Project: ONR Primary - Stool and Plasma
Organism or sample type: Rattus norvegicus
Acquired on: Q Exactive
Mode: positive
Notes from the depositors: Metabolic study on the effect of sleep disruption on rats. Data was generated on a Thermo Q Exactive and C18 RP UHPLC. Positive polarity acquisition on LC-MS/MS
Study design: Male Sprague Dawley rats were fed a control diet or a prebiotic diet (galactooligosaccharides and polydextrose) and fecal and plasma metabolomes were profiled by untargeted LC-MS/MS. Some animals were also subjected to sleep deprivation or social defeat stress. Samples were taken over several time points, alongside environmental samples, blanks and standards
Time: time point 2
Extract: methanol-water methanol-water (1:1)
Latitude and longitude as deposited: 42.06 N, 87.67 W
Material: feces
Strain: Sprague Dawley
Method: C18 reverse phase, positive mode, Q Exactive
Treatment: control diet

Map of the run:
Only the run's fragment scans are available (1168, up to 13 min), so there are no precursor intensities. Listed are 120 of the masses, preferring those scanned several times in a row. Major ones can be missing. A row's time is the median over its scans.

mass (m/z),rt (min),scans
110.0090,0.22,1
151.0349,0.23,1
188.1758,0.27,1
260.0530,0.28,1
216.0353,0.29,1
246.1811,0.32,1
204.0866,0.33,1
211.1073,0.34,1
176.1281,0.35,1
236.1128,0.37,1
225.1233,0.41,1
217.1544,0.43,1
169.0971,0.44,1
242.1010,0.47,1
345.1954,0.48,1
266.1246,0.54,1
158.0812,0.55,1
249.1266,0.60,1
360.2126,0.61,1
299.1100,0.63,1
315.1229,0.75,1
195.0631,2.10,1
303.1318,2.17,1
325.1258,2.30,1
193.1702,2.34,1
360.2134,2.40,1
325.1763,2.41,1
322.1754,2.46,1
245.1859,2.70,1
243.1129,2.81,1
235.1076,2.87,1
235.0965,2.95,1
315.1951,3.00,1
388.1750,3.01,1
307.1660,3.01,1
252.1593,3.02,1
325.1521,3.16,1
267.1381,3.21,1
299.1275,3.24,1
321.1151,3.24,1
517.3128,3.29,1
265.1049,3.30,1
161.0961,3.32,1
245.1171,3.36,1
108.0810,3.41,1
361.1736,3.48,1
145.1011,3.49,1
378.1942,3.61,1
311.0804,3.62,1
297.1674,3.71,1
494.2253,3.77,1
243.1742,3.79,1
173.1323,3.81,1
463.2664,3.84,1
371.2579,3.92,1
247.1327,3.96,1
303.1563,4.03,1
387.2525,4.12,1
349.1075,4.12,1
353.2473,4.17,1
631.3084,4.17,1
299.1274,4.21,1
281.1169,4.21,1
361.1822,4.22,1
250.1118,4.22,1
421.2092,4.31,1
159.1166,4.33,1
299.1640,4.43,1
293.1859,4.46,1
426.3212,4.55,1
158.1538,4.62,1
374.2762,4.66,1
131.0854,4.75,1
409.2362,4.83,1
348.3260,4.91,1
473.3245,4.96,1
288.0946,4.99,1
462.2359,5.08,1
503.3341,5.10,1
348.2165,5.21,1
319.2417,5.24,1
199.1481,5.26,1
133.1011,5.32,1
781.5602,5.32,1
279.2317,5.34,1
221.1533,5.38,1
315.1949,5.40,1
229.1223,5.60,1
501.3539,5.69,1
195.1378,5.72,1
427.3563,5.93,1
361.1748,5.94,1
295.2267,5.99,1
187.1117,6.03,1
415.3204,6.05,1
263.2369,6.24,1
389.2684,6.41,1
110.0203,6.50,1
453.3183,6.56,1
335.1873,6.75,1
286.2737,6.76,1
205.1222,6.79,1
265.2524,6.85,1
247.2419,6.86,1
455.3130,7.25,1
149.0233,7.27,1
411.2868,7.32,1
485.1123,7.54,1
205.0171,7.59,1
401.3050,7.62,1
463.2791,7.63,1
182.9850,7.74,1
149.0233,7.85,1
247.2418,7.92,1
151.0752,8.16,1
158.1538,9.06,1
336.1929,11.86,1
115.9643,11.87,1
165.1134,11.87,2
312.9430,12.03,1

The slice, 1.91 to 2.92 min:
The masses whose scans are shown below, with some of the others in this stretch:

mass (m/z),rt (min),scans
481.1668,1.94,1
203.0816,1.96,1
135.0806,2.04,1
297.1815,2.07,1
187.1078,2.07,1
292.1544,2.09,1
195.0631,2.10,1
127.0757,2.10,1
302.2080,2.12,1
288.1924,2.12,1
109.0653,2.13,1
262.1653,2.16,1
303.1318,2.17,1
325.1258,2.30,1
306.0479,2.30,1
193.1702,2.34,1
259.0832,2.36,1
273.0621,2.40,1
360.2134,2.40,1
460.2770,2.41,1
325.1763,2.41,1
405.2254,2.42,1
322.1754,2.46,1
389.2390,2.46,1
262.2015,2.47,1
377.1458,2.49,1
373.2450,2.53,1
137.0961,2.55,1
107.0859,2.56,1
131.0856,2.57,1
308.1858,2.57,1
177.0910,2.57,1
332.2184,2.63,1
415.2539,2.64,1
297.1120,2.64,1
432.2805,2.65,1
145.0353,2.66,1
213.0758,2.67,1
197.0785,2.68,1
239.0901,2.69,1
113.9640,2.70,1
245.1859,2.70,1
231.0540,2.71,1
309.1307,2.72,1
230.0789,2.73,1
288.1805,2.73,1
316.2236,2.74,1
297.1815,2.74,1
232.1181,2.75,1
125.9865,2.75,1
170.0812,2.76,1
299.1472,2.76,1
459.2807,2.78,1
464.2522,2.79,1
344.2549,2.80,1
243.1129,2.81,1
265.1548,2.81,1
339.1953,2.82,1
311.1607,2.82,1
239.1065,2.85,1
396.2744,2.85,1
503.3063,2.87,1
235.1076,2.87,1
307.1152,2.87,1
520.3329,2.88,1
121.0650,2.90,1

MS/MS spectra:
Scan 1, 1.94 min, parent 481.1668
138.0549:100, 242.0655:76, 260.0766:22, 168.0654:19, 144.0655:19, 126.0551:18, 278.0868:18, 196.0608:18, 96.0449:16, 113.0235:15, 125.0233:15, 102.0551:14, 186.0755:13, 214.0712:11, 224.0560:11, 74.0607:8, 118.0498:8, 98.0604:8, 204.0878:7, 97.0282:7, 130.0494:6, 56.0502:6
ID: The ion is C18H29N2O13+. Likely class: Organooxygen compounds.
Fragment ions: 56.0502 C3H6N+; 74.0607 C3H8NO+; 96.0449 C5H6NO+; 97.0282 C5H5O2+; 98.0604 C5H8NO+; 102.0551 C4H8NO2+; 113.0235 C5H5O3+; 118.0498 C4H8NO3+; 125.0233 C6H5O3+; 126.0551 C6H8NO2+; 130.0494 C5H8NO3+; 138.0549 C7H8NO2+; 144.0655 C6H10NO3+; 168.0654 C8H10NO3+; 186.0755 C8H12NO4+; 196.0608 C9H10NO4+; 204.0878 C8H14NO5+; 214.0712 C9H12NO5+; 224.0560 C10H10NO5+; 242.0655 C10H12NO6+; 260.0766 C10H14NO7+; 278.0868 C10H16NO8+

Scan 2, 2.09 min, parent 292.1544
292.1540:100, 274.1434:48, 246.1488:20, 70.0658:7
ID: Likely formula C16H21NO4 ([M+H]+, ion C16H22NO4+).
Fragment ions: 70.0658 C4H8N+; 246.1488 C15H20NO2+; 274.1434 C16H20NO3+; 292.1540 C16H22NO4+ precursor

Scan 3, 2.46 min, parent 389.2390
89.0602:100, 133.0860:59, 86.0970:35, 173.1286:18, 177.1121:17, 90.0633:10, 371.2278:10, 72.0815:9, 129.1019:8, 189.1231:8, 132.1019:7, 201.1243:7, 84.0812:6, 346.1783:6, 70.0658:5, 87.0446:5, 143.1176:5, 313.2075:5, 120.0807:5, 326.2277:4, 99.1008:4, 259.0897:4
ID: Likely formula C17H32N4O6 ([M+H]+, ion C17H33N4O6+). Likely class: Polypeptides. A better scan would help confirm this.
Structure candidates for C17H32N4O6 [M+H]+, most likely first: CC(C)CC(NC(=O)C(N)CO)C(=O)NC(CC(C)C)C(=O)NCC(=O)O (in silico), p=10%; not listed, p=90%
Fragment ions: 70.0658 C4H8N+; 72.0815 C4H10N+; 84.0812 C5H10N+; 86.0970 C5H12N+; 87.0446 C4H7O2+; 89.0602 C4H9O2+; 120.0807 C8H10N+; 129.1019 C6H13N2O+; 132.1019 C6H14NO2+; 133.0860 C6H13O3+; 143.1176 C7H15N2O+; 173.1286 C8H17N2O2+; 177.1121 C8H17O4+; 189.1231 C8H17N2O3+; 201.1243 C9H17N2O3+; 313.2075 C11H29N4O6+

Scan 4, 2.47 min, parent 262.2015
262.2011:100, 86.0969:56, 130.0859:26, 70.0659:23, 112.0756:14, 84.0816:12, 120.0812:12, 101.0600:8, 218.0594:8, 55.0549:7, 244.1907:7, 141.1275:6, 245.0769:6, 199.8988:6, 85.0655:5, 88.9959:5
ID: Ion formula probably C13H28NO4+.
Fragment ions: 55.0549 C4H7+; 70.0659 C4H8N+; 84.0816 C5H10N+; 85.0655 C5H9O+; 86.0969 C5H12N+; 101.0600 C5H9O2+; 112.0756 C6H10NO+; 120.0812 C8H10N+; 130.0859 C6H12NO2+; 141.1275 C9H17O+; 244.1907 C13H26NO3+; 262.2011 C13H28NO4+ precursor

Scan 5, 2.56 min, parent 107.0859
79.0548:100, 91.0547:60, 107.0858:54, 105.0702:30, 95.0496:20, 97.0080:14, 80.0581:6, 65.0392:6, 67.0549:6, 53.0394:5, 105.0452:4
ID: The ion is C8H11+.
Structure candidates for C8H12O [M+H-H2O]+, most likely first: 2,5-dimethylcyclohexa-2,4-dien-1-ol, CC1=CC=C(C)C(O)C1, p=7%; 1,5-dimethylcyclohexa-2,4-dien-1-ol, CC1=CC=CC(C)(O)C1, p=6%; 1,4-dimethylcyclohexa-2,4-dien-1-ol, CC1=CCC(C)(O)C=C1, p=5%; not listed, p=82%
Fragment ions: 53.0394 C4H5+; 65.0392 C5H5+; 67.0549 C5H7+; 79.0548 C6H7+; 91.0547 C7H7+; 107.0858 C8H11+ precursor

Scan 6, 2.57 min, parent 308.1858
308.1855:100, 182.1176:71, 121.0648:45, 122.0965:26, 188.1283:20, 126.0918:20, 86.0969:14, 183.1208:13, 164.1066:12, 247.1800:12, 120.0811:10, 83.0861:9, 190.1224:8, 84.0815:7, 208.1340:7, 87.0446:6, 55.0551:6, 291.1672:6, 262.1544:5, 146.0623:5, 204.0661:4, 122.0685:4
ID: The ion is C17H26NO4+.
Fragment ions: 55.0551 C4H7+; 83.0861 C6H11+; 84.0815 C5H10N+; 86.0969 C5H12N+; 87.0446 C4H7O2+; 120.0811 C8H10N+; 121.0648 C8H9O+; 122.0965 C8H12N+; 126.0918 C7H12NO+; 164.1066 C10H14NO+; 182.1176 C10H16NO2+; 188.1283 C9H18NO3+; 190.1224 C12H16NO+; 208.1340 C12H18NO2+; 308.1855 C17H26NO4+ precursor

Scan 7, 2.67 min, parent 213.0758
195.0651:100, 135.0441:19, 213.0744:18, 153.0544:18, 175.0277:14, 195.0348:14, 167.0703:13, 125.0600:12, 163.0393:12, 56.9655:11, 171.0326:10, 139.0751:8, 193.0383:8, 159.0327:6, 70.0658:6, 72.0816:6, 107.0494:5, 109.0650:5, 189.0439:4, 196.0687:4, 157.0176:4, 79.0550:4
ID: Likely formula C10H12O5 ([M+H]+, ion C10H13O5+).
Fragment ions: 107.0494 C7H7O+; 109.0650 C7H9O+; 125.0600 C7H9O2+; 135.0441 C8H7O2+; 139.0751 C8H11O2+; 153.0544 C8H9O3+; 163.0393 C9H7O3+; 167.0703 C9H11O3+; 195.0651 C10H11O4+; 213.0744 C10H13O5+ precursor

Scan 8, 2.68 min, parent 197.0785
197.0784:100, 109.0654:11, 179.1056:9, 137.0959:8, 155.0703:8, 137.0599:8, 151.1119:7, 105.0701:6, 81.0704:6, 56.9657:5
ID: Ion formula probably C8H14NaO4+. Another ion of the same compound would help confirm this.
Fragment ions: 81.0704 C6H9+; 105.0701 C8H9+; 109.0654 C7H9O+; 137.0599 C8H9O2+; 155.0703 C8H11O3+; 197.0784 C8H14NaO4+ precursor

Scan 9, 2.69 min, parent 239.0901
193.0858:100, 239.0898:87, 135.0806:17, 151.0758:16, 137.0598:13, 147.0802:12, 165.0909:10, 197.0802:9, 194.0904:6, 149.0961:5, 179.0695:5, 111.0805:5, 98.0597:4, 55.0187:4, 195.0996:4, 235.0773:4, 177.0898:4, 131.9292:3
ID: Losses from the precursor: CH2O2 to 193.0858. Small ions: 151.0758 C9H11O2+, 149.0961 C10H13O+, 135.0806 C9H11O+. Ranked ion formulas (unconfirmed): C6H16N4O4P+, score 0.46. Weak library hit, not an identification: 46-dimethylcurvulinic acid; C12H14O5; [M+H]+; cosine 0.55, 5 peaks.

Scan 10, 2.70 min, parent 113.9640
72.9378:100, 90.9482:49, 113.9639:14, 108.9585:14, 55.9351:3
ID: Likely iron adduct ion: FeC2H4NO+.

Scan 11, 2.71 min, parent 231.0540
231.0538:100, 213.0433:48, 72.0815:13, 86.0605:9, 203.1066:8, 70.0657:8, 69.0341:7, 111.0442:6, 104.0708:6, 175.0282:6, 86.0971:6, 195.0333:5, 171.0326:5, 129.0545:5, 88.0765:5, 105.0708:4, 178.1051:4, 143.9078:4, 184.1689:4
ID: Likely metal adduct ion. A better scan would help confirm this.

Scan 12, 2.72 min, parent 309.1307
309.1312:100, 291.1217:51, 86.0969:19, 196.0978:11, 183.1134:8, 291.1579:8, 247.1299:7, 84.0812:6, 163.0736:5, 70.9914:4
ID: Losses from the precursor: H2O to 291.1217. Small ions: 86.0969 C5H12N+, 84.0812 C5H10N+.

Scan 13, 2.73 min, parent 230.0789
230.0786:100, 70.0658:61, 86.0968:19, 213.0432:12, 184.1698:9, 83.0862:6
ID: The ion is C11H13NNaO3+. Another ion of the same compound would help confirm this.
Fragment ions: 70.0658 C4H8N+; 83.0862 C6H11+; 230.0786 C11H13NNaO3+ precursor

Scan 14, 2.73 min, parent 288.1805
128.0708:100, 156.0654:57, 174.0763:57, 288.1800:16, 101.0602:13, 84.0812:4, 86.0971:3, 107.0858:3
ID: Likely formula C14H25NO5 ([M+H]+, ion C14H26NO5+). Likely class: Carboxylic acids and derivatives.
Fragment ions: 84.0812 C5H10N+; 101.0602 C5H9O2+; 128.0708 C6H10NO2+; 156.0654 C7H10NO3+; 174.0763 C7H12NO4+; 288.1800 C14H26NO5+ precursor

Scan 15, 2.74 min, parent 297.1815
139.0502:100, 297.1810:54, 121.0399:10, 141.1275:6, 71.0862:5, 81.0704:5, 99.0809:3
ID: Small ions: 141.1275 C9H17O+, 139.0502 C6H7N2O2+. Ranked ion formulas (unconfirmed): C15H25N2O4+, score 0.43.

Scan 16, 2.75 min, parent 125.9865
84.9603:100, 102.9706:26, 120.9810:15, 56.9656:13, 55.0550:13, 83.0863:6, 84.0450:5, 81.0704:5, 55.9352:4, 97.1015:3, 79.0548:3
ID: Likely calcium adduct ion: CaC3H4NO2+.

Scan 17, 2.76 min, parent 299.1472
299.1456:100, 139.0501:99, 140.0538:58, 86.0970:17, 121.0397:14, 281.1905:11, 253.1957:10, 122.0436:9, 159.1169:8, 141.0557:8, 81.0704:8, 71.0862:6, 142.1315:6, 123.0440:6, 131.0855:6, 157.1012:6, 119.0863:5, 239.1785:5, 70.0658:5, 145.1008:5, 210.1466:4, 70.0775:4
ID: Small ions: 159.1169 C12H15+, 157.1012 C12H13+, 139.0501 C6H7N2O2+, 131.0855 C10H11+, 123.0440 C7H7O2+, 119.0863 C9H11+, 86.0970 C5H12N+, 81.0704 C6H9+, 71.0862 C5H11+.

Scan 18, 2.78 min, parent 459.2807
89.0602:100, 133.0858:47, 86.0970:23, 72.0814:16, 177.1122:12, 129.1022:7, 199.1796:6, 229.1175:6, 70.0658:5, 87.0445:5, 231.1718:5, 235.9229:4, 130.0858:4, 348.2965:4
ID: Small ions: 133.0858 C6H13O3+, 129.1022 C6H13N2O+, 89.0602 C4H9O2+, 87.0445 C4H7O2+, 86.0970 C5H12N+, 72.0814 C4H10N+, 70.0658 C4H8N+.

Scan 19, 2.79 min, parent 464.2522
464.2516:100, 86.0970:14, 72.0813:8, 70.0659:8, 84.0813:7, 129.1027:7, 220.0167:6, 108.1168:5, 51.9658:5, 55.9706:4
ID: Ion formula probably C25H35N3NaO4+. Another ion of the same compound would help confirm this.
Fragment ions: 70.0659 C4H8N+; 72.0813 C4H10N+; 84.0813 C5H10N+; 86.0970 C5H12N+; 129.1027 C6H13N2O+; 464.2516 C25H35N3NaO4+ precursor

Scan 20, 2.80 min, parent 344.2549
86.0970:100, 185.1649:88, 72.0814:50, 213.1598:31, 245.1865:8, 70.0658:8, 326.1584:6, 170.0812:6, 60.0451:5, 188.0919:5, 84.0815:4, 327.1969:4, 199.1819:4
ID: Likely formula C17H33N3O4 ([M+H]+, ion C17H34N3O4+). Likely class: Polypeptides.
Structure candidates for C17H33N3O4 [M+H]+, most likely first: Val-Ile-Ile, CCC(C)C(NC(=O)C(NC(=O)C(N)C(C)C)C(C)CC)C(=O)O, p=6%; Val-Ile-Leu, CCC(C)C(NC(=O)C(N)C(C)C)C(=O)NC(CC(C)C)C(=O)O, p=4%; Val-Leu-Ile, CCC(C)C(NC(=O)C(CC(C)C)NC(=O)C(N)C(C)C)C(=O)O, p=3%; not listed, p=87%
Fragment ions: 60.0451 C2H6NO+; 70.0658 C4H8N+; 72.0814 C4H10N+; 84.0815 C5H10N+; 86.0970 C5H12N+; 170.0812 C8H12NO3+; 185.1649 C10H21N2O+; 188.0919 C8H14NO4+; 213.1598 C11H21N2O2+; 245.1865 C12H25N2O3+

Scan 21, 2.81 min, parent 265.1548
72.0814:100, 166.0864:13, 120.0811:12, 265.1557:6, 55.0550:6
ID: [M+H]+ of C14H20N2O3; probably Valylphenylalanine, CC(C)C(N)C(=O)NC(Cc1ccccc1)C(=O)O or a near isomer. Likely class: Carboxylic acids and derivatives.
Structure candidates for C14H20N2O3 [M+H]+, most likely first: Valylphenylalanine, CC(C)C(N)C(=O)NC(Cc1ccccc1)C(=O)O, p=42%; not listed, p=58%
Fragment ions: 55.0550 C4H7+; 72.0814 C4H10N+; 120.0811 C8H10N+; 166.0864 C9H12NO2+; 265.1557 C14H21N2O3+ precursor

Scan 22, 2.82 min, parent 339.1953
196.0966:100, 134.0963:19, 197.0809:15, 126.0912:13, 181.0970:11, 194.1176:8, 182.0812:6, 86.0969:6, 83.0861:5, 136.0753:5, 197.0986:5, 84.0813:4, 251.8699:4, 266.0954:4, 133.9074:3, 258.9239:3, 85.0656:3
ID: Small ions: 134.0963 C9H12N+, 126.0912 C7H12NO+, 86.0969 C5H12N+, 83.0861 C6H11+.

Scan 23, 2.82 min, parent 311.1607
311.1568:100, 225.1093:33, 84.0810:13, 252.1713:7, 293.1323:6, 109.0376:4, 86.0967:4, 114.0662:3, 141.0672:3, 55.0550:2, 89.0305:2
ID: Small ions: 114.0662 C4H8N3O+, 86.0967 C5H12N+, 84.0810 C5H10N+.

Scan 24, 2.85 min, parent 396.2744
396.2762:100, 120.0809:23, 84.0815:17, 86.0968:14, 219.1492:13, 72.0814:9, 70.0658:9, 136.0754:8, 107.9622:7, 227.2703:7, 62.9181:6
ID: The ion is C22H38NO5+.
Fragment ions: 70.0658 C4H8N+; 72.0814 C4H10N+; 84.0815 C5H10N+; 86.0968 C5H12N+; 120.0809 C8H10N+; 136.0754 C8H10NO+; 396.2762 C22H38NO5+ precursor

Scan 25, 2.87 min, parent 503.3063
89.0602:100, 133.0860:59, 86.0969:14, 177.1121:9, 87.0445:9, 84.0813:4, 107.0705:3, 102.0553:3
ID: [M+H]+, C22H46O12, OCCOCCOCCOCCOCCOCCOCCOCCOCCOCCOCCO, undecaethylene glycol [level 2]. Class: Organic oxygen compounds / Organooxygen compounds.
Fragment ions: 87.0445 C4H7O2+; 89.0602 C4H9O2+ from *CCOCCO; 107.0705 C4H11O3+ from *OCCOCCO; 133.0860 C6H13O3+ from *CCOCCOCCO; 177.1121 C8H17O4+ from *CCOCCOCCOCCO

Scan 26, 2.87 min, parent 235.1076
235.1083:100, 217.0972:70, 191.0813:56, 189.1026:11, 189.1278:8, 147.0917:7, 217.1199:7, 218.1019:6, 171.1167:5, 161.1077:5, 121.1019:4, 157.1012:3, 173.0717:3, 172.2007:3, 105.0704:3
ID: Tentatively 4-(2-hydroxyethyl)-6,7-dimethyl-1H-quinoxaline-2,3-dione, Cc1cc2[nH]c(=O)c(=O)n(CCO)c2cc1C (C12H14N2O3, [M+H]+).
Structure candidates for C12H14N2O3 [M+H]+, most likely first: 4-(2-hydroxyethyl)-6,7-dimethyl-1H-quinoxaline-2,3-dione, Cc1cc2[nH]c(=O)c(=O)n(CCO)c2cc1C, p=55%; not listed, p=45%
Fragment ions: 121.1019 C9H13+; 147.0917 C9H11N2+; 161.1077 C10H13N2+; 173.0717 C10H9N2O+; 189.1026 C11H13N2O+; 191.0813 C10H11N2O2+; 217.0972 C12H13N2O2+; 235.1083 C12H15N2O3+ precursor

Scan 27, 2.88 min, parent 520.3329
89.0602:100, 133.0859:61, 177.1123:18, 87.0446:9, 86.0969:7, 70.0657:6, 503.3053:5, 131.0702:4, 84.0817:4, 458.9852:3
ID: Appears at about the same time as scan 25, and the two masses fit one molecule, C22H46O12, as [M+H]+ there and [M+NH4]+ here. That would make the ion C22H50NO12+.
Fragment ions: 87.0446 C4H7O2+; 89.0602 C4H9O2+; 131.0702 C6H11O3+; 133.0859 C6H13O3+; 177.1123 C8H17O4+; 503.3053 C22H47O12+

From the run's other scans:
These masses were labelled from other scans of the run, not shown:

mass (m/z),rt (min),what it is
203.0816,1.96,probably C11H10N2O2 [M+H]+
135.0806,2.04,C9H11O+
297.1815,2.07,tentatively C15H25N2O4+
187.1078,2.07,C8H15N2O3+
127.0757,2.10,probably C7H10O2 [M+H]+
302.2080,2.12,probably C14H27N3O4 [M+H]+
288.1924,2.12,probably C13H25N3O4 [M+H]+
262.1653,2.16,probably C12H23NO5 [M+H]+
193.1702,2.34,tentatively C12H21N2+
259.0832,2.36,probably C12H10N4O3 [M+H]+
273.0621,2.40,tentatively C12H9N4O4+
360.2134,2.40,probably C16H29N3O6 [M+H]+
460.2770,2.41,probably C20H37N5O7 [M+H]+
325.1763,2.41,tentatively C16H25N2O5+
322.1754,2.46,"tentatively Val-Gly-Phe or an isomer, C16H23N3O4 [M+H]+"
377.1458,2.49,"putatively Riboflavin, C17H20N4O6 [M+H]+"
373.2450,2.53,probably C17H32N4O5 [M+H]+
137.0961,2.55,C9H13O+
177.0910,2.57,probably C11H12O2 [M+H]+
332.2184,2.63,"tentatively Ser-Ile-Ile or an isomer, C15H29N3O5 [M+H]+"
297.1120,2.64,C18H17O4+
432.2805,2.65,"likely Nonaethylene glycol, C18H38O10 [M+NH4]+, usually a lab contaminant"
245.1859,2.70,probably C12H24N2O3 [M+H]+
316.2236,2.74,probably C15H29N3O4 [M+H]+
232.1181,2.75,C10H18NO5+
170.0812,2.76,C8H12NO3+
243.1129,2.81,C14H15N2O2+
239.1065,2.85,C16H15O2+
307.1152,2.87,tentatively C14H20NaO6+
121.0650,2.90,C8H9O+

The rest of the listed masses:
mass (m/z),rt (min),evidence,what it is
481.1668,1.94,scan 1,C18H29N2O13+
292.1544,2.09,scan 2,probably C16H21NO4 [M+H]+
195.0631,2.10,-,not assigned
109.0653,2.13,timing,probably [M+H-H2O]+ of the molecule that gives 127.0757 (C7H10O2)
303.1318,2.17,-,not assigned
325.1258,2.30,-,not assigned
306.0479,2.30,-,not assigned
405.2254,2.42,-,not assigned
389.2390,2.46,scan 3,probably C17H32N4O6 [M+H]+
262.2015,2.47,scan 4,tentatively C13H28NO4+
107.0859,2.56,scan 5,C8H11+
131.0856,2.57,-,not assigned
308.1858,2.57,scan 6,C17H26NO4+
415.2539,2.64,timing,"probably [M+H]+ of the molecule that gives 432.2805 (likely Nonaethylene glycol), usually a lab contaminant"
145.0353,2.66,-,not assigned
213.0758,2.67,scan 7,probably C10H12O5 [M+H]+
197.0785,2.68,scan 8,tentatively C8H14NaO4+
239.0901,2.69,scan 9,not assigned
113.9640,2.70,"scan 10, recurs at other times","probably an iron adduct ion (perhaps background, or a peak's tail)"
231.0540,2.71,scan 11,probably a metal adduct ion
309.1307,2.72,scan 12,not assigned
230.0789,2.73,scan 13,probably C11H13NNaO3+
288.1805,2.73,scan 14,probably C14H25NO5 [M+H]+
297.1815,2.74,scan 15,not assigned
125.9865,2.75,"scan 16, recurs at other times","probably a calcium adduct ion (perhaps background, or a peak's tail)"
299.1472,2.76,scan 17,not assigned
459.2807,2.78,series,"likely an ethoxylated polymer, one of a series 44.026 Da apart in neutral mass"
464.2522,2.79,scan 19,tentatively C25H35N3NaO4+
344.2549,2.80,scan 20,probably C17H33N3O4 [M+H]+
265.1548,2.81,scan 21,"likely Valylphenylalanine or an isomer, C14H20N2O3 [M+H]+"
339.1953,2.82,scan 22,not assigned
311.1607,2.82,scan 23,not assigned
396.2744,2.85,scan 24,C22H38NO5+
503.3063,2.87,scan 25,"putatively undecaethylene glycol, C22H46O12 [M+H]+, usually a lab contaminant"
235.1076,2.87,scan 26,"tentatively 4-(2-hydroxyethyl)-6,7-dimethyl-1H-quinoxaline-2,3-dione, C12H14N2O3 [M+H]+"
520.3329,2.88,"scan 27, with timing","probably [M+NH4]+ of the molecule that gives 503.3063 (putatively undecaethylene glycol), usually a lab contaminant"

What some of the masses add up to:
- At 2.10 min, 2 masses probably come from one molecule, C7H10O2: 127.0757 [M+H]+ and 109.0653 [M+H-H2O]+.
- At 2.65 min, 2 masses probably come from one molecule, likely Nonaethylene glycol (C18H38O10), usually a lab contaminant: 432.2805 [M+NH4]+ and 415.2539 [M+H]+.
- At 2.87 min, 2 masses probably come from one molecule, putatively undecaethylene glycol (C22H46O12), usually a lab contaminant: 503.3063 [M+H]+ and 520.3329 [M+NH4]+.